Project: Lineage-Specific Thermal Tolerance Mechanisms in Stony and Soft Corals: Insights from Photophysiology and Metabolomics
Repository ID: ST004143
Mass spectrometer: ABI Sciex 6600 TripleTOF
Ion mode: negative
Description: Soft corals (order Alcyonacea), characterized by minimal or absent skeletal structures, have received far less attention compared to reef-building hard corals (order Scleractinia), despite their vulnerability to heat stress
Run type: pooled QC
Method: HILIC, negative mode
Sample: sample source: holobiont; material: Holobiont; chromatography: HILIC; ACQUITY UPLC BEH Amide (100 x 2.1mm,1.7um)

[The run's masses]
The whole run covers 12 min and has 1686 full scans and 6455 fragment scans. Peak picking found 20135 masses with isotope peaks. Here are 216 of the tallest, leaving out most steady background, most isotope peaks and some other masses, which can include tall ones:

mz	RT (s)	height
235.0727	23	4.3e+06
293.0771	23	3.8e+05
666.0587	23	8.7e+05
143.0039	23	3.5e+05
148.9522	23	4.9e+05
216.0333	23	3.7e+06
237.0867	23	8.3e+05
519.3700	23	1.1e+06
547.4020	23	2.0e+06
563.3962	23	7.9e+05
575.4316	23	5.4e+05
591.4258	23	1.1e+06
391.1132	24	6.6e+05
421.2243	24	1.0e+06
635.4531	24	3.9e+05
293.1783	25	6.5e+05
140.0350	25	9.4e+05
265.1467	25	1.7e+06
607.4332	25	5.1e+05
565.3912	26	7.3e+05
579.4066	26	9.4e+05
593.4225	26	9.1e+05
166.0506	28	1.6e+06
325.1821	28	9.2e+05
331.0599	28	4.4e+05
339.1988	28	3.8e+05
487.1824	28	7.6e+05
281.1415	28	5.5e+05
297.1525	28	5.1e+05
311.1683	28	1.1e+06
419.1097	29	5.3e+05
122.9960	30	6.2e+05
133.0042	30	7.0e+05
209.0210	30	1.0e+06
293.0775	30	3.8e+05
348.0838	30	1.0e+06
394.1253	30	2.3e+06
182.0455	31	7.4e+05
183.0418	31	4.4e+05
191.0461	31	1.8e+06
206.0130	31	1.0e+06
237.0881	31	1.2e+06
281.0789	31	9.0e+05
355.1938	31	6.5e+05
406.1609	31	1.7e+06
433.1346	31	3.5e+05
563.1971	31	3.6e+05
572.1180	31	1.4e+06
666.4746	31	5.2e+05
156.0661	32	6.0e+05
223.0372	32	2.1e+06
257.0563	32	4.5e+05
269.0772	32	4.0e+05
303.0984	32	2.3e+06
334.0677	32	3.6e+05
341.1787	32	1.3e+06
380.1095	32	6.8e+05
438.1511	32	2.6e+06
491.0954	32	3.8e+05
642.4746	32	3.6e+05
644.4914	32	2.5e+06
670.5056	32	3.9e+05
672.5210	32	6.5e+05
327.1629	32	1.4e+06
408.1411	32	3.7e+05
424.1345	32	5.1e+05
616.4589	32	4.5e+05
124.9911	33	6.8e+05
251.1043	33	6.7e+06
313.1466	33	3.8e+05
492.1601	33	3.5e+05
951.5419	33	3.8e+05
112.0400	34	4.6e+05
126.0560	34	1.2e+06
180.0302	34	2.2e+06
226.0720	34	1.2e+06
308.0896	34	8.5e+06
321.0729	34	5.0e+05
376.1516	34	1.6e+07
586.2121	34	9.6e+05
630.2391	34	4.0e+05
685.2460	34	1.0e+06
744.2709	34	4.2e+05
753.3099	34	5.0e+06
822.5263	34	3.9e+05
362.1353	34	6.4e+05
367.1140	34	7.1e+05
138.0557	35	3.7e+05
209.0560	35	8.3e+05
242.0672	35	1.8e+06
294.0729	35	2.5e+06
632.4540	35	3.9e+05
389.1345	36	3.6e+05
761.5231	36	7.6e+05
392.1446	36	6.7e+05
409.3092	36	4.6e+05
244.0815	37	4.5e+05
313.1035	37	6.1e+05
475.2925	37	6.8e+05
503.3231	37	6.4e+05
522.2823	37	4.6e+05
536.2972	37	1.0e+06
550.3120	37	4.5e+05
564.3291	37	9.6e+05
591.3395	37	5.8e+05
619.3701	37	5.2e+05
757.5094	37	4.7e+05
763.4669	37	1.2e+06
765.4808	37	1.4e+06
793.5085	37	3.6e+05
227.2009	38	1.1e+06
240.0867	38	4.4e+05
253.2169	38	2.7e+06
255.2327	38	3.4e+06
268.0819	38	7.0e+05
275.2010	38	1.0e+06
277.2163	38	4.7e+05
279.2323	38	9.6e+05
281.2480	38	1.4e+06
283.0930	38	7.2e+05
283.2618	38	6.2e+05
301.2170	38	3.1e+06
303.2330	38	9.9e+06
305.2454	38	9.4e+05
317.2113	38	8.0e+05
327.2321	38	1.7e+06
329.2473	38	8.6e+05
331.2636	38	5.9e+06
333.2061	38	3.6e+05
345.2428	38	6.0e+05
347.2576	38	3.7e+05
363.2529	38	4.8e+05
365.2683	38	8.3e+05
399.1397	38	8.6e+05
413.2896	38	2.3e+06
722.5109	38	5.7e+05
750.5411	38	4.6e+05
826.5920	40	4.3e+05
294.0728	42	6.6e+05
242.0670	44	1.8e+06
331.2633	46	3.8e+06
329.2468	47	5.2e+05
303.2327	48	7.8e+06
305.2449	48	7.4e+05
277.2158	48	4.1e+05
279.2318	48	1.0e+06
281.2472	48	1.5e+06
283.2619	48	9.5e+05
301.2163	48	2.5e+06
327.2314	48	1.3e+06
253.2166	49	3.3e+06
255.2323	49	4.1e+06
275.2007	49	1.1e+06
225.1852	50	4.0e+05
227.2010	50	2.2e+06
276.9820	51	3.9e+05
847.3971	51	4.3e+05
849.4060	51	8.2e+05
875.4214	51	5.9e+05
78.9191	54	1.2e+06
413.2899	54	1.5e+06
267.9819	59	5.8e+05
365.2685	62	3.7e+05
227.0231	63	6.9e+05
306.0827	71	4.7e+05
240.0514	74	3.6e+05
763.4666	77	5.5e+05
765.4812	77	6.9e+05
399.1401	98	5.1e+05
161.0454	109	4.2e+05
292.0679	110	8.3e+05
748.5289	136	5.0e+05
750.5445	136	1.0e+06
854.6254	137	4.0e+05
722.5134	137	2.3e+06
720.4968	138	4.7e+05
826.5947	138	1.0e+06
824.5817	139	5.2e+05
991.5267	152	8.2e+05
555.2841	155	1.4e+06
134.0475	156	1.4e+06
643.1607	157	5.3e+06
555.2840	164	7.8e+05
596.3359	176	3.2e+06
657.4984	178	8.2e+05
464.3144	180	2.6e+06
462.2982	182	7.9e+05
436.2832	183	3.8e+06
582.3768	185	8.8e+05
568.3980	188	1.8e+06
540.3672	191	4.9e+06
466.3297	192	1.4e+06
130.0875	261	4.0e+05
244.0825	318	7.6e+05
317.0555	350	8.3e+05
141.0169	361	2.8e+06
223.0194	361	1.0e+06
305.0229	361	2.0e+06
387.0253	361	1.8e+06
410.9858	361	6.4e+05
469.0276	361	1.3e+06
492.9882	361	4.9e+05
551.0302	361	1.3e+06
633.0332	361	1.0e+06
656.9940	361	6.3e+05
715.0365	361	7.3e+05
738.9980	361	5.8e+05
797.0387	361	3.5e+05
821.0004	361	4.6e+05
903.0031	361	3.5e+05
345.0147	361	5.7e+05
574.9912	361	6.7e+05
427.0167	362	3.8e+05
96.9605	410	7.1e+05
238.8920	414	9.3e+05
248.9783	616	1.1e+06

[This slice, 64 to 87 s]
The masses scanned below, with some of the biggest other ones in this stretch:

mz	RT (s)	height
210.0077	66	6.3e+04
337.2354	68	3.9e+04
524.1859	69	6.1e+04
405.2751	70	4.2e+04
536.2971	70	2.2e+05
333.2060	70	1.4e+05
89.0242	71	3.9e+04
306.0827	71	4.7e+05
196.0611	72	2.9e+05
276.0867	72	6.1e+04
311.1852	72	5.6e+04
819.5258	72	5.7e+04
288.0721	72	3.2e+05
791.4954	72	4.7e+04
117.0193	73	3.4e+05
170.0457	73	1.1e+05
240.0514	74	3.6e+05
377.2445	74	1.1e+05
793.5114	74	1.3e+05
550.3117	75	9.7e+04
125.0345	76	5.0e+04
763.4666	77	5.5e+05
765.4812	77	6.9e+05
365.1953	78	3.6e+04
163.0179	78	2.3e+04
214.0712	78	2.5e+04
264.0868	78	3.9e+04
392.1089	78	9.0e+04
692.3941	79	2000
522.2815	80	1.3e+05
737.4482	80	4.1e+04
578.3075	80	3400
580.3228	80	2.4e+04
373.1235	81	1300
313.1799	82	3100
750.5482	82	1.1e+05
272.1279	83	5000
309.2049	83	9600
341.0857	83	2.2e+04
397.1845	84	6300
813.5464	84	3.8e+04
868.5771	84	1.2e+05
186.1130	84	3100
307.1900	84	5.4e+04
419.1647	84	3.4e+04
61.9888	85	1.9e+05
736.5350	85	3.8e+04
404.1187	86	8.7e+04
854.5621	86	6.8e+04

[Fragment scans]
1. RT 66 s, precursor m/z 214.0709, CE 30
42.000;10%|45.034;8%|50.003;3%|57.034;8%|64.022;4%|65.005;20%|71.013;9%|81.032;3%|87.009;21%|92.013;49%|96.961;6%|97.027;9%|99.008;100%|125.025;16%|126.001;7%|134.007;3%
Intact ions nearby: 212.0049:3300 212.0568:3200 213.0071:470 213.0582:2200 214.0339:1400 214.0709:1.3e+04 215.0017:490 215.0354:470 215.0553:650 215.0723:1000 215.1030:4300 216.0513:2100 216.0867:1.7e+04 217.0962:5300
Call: Best ion formula, uncertain: C9H12NO5-. Confidence 0.53.
Assigned peaks: 42.000 CNO- | 45.034 C2H5O- | 57.034 C3H5O- | 65.005 C4HO- | 71.013 C3H3O2- | 87.009 C3H3O3- | 99.008 C4H3O3- | 125.025 C6H5O3- (C3H7NO2 lost)

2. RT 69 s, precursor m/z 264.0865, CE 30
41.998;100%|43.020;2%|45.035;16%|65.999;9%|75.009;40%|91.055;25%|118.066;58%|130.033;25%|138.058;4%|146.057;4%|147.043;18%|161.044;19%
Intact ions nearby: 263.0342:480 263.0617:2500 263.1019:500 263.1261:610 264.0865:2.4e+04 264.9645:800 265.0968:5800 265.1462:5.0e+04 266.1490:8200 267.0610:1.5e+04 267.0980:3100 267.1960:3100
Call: [M-H]- of C13H15NO5; best candidate, uncertain: 2-[(2-ethoxy-2-oxoacetyl)amino]-3-phenylpropanoic acid, CCOC(=O)C(=O)NC(Cc1ccccc1)C(=O)O. Confidence 0.59. Likely class: Carboxylic acids and derivatives.
Possible structures for C13H15NO5 [M-H]- (probability): 2-[(2-ethoxy-2-oxoacetyl)amino]-3-phenylpropanoic acid, CCOC(=O)C(=O)NC(Cc1ccccc1)C(=O)O 0.59 | CCOC(=O)C(Cc1ccccc1)NC(=O)C(=O)O (in silico) 0.03 | other 0.38
Assigned peaks: 41.998 CNO- | 45.035 C2H5O- | 65.999 C3NO- | 75.009 C2H3O3- | 91.055 C7H7- | 118.066 C8H8N- | 161.044 C6H9O5-

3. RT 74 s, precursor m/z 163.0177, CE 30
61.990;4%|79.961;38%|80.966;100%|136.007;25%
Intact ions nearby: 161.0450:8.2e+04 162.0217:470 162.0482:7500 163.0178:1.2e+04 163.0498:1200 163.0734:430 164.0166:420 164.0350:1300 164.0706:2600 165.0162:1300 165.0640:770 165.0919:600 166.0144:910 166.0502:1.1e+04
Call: Ion C4H7N2O3S-, likely [M-H]- of C4H8N2O3S; structure open. Confidence 1.00.
Possible structures for C4H8N2O3S [M-H]- (probability): 2-(cyanomethylamino)ethanesulfonic acid, N#CCNCCS(=O)(=O)O 0.24 | N#CC(N)CCS(=O)(=O)O (in silico) 0.04 | other 0.72
Assigned peaks: 80.966 HO3S- (C4H6N2 lost) | 136.007 C3H6NO3S- (HCN lost)

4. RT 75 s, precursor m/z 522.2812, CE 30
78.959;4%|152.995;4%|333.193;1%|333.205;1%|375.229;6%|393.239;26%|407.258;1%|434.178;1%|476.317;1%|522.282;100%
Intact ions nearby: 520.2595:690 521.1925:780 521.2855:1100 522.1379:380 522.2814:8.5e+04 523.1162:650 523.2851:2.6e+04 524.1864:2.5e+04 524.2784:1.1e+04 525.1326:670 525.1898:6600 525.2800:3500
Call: Losses from the precursor: C5H7NO3 to 393.239. Formula candidates: C24H45NO9P- 0.70. Top candidate: [M-H]- of C24H46NO9P. Assuming C24H45NO9P-: fragment formulas: 393.239 C19H38O6P-, 375.229 C19H36O5P-, 152.995 C3H6O5P-, 78.959 O3P-. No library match.

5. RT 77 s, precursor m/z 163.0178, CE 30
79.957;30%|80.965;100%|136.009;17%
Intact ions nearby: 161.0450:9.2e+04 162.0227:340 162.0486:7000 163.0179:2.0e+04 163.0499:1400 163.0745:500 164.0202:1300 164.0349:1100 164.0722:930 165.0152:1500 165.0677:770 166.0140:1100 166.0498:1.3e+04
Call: Ion C4H7N2O3S-, likely [M-H]- of C4H8N2O3S; structure open. Confidence 1.00.
Possible structures for C4H8N2O3S [M-H]- (probability): 2-(cyanomethylamino)ethanesulfonic acid, N#CCNCCS(=O)(=O)O 0.24 | N#CC(N)CCS(=O)(=O)O (in silico) 0.04 | other 0.72
Assigned peaks: 80.965 HO3S- (C4H6N2 lost) | 136.009 C3H6NO3S- (HCN lost)

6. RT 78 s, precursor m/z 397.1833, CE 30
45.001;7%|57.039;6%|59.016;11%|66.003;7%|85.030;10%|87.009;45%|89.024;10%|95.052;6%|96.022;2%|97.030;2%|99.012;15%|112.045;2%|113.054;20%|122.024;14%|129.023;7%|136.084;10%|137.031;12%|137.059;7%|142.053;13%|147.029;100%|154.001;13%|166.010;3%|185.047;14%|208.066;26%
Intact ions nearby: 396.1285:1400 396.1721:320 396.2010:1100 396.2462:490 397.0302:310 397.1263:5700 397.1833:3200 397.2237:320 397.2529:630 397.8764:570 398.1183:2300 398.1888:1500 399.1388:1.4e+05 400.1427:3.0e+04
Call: Best ion formula, uncertain: C20H29O8-. This scan alone may not settle the call. Confidence 0.80. The spectrum may be mixed.
Assigned peaks: 85.030 C4H5O2- | 87.009 C3H3O3- | 89.024 C3H5O3- | 147.029 C5H7O5- | 185.047 C8H9O5-

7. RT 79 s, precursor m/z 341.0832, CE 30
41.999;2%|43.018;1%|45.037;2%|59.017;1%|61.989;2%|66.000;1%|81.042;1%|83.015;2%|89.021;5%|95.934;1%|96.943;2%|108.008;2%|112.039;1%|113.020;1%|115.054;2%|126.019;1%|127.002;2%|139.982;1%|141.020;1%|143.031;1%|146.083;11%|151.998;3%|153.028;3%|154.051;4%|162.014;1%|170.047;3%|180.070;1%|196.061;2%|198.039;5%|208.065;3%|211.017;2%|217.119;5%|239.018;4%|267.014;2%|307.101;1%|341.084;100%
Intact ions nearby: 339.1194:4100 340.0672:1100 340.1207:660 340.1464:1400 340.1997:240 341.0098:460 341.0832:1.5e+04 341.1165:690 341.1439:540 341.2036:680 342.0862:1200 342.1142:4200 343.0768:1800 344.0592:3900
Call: Ion formula C11H21N2O6S2-; adduct and structure open. Confidence 0.96. Likely class: Carboxylic acids and derivatives. This scan alone may not settle the call.
Assigned peaks: 41.999 CNO- | 43.018 C2H3O- | 96.943 HO2S2- | 112.039 C5H6NO2- | 115.054 C9H7- | 126.019 C5H4NO3- | 141.020 C6H5O4- | 146.083 C6H12NO3- | 154.051 C7H8NO3- | 170.047 C7H8NO4- | 180.070 C6H14NO3S- | 196.061 C9H10NO4- | 208.065 C7H14NO4S- | 211.017 C8H7N2O3S- | 217.119 C9H17N2O4- | 239.018 C6H11N2O4S2- | 341.084 C11H21N2O6S2- precursor

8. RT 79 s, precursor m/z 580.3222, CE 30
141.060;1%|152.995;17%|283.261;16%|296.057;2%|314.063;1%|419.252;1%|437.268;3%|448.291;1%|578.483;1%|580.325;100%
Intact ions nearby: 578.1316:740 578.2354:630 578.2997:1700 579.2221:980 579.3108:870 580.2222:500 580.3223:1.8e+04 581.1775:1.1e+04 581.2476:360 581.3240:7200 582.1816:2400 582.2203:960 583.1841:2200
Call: Best ion formula, uncertain: C27H51NO10P-. Confidence 0.54.
Possible structures for C27H52NO10P [M-H]- (probability): CCCCCCCCCCCCCCCCCC(=O)OCC(O)COP(=O)(O)OCC(NC(=O)CC)C(=O)O 0.07 | CCCCCCCCCCCCCCCCCC(=O)OCC(O)COP(=O)(O)OCCNC(=O)CCC(=O)O (in silico) 0.03 | other 0.90
Assigned peaks: 152.995 C3H6O5P- | 437.268 C21H42O7P- | 580.325 C27H51NO10P- precursor

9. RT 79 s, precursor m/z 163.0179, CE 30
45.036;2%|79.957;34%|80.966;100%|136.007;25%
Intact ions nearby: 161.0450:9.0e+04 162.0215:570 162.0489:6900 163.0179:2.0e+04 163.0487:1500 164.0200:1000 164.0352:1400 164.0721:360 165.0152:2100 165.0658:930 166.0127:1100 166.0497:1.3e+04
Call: Ion C4H7N2O3S-, likely [M-H]- of C4H8N2O3S; structure open. Confidence 1.00.
Possible structures for C4H8N2O3S [M-H]- (probability): 2-(cyanomethylamino)ethanesulfonic acid, N#CCNCCS(=O)(=O)O 0.24 | N#CC(N)CCS(=O)(=O)O (in silico) 0.04 | other 0.72
Assigned peaks: 80.966 HO3S- (C4H6N2 lost) | 136.007 C3H6NO3S- (HCN lost)

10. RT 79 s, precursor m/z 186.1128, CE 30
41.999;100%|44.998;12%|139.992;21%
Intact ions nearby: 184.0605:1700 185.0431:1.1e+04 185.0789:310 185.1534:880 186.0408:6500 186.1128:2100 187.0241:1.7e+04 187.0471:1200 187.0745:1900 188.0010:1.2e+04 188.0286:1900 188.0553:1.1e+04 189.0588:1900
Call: Ion C9H16NO3-, likely [M-H]- of C9H17NO3; structure open. Confidence 0.83. The spectrum may be mixed.
Possible structures for C9H17NO3 [M-H]- (probability): Pivagabine, CC(C)(C)C(=O)NCCCC(=O)O 0.48 | 8-amino-7-oxononanoic acid, CC(N)C(=O)CCCCCC(=O)O 0.03 | 4-methylhexanoylglycine, CCC(C)CCC(=O)NCC(=O)O 0.03 | other 0.46
Assigned peaks: 41.999 CNO- | 44.998 CHO2-

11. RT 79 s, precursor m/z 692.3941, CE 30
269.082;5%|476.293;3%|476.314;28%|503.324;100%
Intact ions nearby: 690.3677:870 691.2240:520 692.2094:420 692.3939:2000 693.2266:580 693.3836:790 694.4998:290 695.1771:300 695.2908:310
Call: Formula candidates: C37H59NO9P- 0.10. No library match.

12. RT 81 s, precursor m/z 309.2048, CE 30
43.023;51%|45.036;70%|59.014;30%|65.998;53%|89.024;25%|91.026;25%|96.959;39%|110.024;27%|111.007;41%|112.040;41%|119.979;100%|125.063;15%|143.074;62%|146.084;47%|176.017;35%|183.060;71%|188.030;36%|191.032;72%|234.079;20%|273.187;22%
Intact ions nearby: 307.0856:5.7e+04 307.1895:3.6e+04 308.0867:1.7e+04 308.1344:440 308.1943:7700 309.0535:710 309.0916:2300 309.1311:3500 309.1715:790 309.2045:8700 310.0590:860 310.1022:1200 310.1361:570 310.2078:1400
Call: Best ion formula, uncertain: C18H29O4-. This scan alone may not settle the call. Some main peaks are unassigned, so the spectrum may be mixed.

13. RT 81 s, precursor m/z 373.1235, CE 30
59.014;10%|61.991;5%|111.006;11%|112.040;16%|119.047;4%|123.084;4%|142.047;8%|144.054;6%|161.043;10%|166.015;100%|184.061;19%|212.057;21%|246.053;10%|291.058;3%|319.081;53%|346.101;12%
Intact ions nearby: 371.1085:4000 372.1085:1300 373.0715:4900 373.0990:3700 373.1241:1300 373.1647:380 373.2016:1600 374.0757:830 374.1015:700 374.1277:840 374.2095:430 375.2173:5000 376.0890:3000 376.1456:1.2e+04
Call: By mass alone: 112.040 C5H6NO2-, 59.014 C2H3O2-. No formula scored well. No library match. The spectrum may be mixed.

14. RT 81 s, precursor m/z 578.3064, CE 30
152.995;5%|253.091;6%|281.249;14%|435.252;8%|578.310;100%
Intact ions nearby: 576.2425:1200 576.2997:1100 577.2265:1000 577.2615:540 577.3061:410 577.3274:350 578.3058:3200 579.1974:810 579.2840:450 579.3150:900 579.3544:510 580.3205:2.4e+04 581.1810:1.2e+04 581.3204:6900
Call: Best ion formula, uncertain: C27H49NO10P-. Confidence 0.61.
Possible structures for C27H50NO10P [M-H]- (probability): CCCCCCCCC=CCCCCCCCC(=O)OCC(O)COP(=O)(O)OCC(NC(=O)CC)C(=O)O 0.37 | other 0.63
Assigned peaks: 152.995 C3H6O5P- | 281.249 C18H33O2- | 435.252 C21H40O7P- | 578.310 C27H49NO10P- precursor

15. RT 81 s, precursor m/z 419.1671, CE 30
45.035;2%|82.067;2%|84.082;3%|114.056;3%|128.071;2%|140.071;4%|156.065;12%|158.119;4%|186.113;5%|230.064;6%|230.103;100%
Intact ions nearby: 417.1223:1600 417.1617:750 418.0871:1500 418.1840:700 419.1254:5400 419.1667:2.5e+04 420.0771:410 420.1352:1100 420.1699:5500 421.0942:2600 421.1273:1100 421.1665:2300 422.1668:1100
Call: Best ion formula, uncertain: C20H28NaO8-. This ion alone may not settle the call. Some main peaks are unassigned, so the spectrum may be mixed.

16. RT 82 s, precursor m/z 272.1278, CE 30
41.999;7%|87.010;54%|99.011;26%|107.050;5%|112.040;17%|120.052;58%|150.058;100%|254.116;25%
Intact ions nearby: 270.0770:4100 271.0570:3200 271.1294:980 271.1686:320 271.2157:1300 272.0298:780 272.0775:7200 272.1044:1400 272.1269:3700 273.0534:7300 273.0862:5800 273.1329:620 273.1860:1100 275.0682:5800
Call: Best ion formula, uncertain: C16H18NO3-. This scan alone may not settle the call. Some main peaks are unassigned, so the spectrum may be mixed. The spectrum may be mixed.

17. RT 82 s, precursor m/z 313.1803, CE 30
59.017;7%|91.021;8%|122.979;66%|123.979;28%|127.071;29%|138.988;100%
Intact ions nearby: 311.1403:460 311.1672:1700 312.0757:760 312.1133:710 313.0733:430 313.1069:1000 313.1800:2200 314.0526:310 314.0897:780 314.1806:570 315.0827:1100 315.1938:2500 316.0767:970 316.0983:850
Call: Best ion formula, uncertain: C20H25O3-. This ion alone may not settle the call. Some main peaks are unassigned, so the spectrum may be mixed.

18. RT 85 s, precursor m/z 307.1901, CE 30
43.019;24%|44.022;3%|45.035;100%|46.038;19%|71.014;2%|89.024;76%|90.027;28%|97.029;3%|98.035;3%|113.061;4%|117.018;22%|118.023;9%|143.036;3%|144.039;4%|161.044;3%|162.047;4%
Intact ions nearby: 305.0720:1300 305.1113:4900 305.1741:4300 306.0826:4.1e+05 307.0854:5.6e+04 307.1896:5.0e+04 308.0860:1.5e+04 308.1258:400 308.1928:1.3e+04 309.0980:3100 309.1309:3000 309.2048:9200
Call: Best ion formula, uncertain: C18H27O4-. Confidence 0.53. The spectrum may be mixed.
Assigned peaks: 43.019 C2H3O- | 45.035 C2H5O- | 89.024 C3H5O3- | 113.061 C6H9O2- | 117.018 C4H5O4-

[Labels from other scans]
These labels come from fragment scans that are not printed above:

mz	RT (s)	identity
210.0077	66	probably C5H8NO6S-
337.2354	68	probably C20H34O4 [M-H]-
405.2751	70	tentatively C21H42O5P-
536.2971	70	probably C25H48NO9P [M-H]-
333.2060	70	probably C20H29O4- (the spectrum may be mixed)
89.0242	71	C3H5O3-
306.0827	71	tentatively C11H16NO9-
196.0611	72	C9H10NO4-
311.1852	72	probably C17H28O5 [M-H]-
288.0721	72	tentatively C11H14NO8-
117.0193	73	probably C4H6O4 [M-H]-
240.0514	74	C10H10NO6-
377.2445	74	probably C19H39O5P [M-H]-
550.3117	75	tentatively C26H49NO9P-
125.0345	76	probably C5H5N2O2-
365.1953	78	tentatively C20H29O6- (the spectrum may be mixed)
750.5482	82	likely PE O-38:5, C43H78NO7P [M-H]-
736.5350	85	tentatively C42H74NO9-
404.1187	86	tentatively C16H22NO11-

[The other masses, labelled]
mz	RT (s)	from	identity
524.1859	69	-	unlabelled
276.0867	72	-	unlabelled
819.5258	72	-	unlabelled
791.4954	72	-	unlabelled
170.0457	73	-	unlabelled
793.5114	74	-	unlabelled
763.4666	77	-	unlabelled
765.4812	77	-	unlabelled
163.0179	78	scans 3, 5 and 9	probably C4H8N2O3S [M-H]-
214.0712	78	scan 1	tentatively C9H12NO5-
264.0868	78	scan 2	tentatively 2-[(2-ethoxy-2-oxoacetyl)amino]-3-phenylpropanoic acid, C13H15NO5 [M-H]-
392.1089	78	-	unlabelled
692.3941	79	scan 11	unlabelled
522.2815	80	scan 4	unlabelled
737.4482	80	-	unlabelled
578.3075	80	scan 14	tentatively C27H49NO10P-
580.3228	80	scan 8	tentatively C27H51NO10P-
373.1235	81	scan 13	unlabelled
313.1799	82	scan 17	tentatively C20H25O3- (the spectrum may be mixed)
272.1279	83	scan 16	tentatively C16H18NO3- (the spectrum may be mixed)
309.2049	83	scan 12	tentatively C18H29O4- (the spectrum may be mixed)
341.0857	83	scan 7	probably C11H21N2O6S2-
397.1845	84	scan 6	tentatively C20H29O8- (the spectrum may be mixed)
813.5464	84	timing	probably [M+NO3]- of the molecule that gives 750.5482 (likely PE O-38:5)
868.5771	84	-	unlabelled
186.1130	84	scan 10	probably C9H17NO3 [M-H]- (the spectrum may be mixed)
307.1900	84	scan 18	tentatively C18H27O4- (the spectrum may be mixed)
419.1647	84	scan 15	tentatively C20H28NaO8- (the spectrum may be mixed)
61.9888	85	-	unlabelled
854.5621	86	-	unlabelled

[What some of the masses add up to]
- At 82 s, 2 masses probably come from one molecule, likely PE O-38:5 (C43H78NO7P): 750.5482 [M-H]- and 813.5464 [M+NO3]-.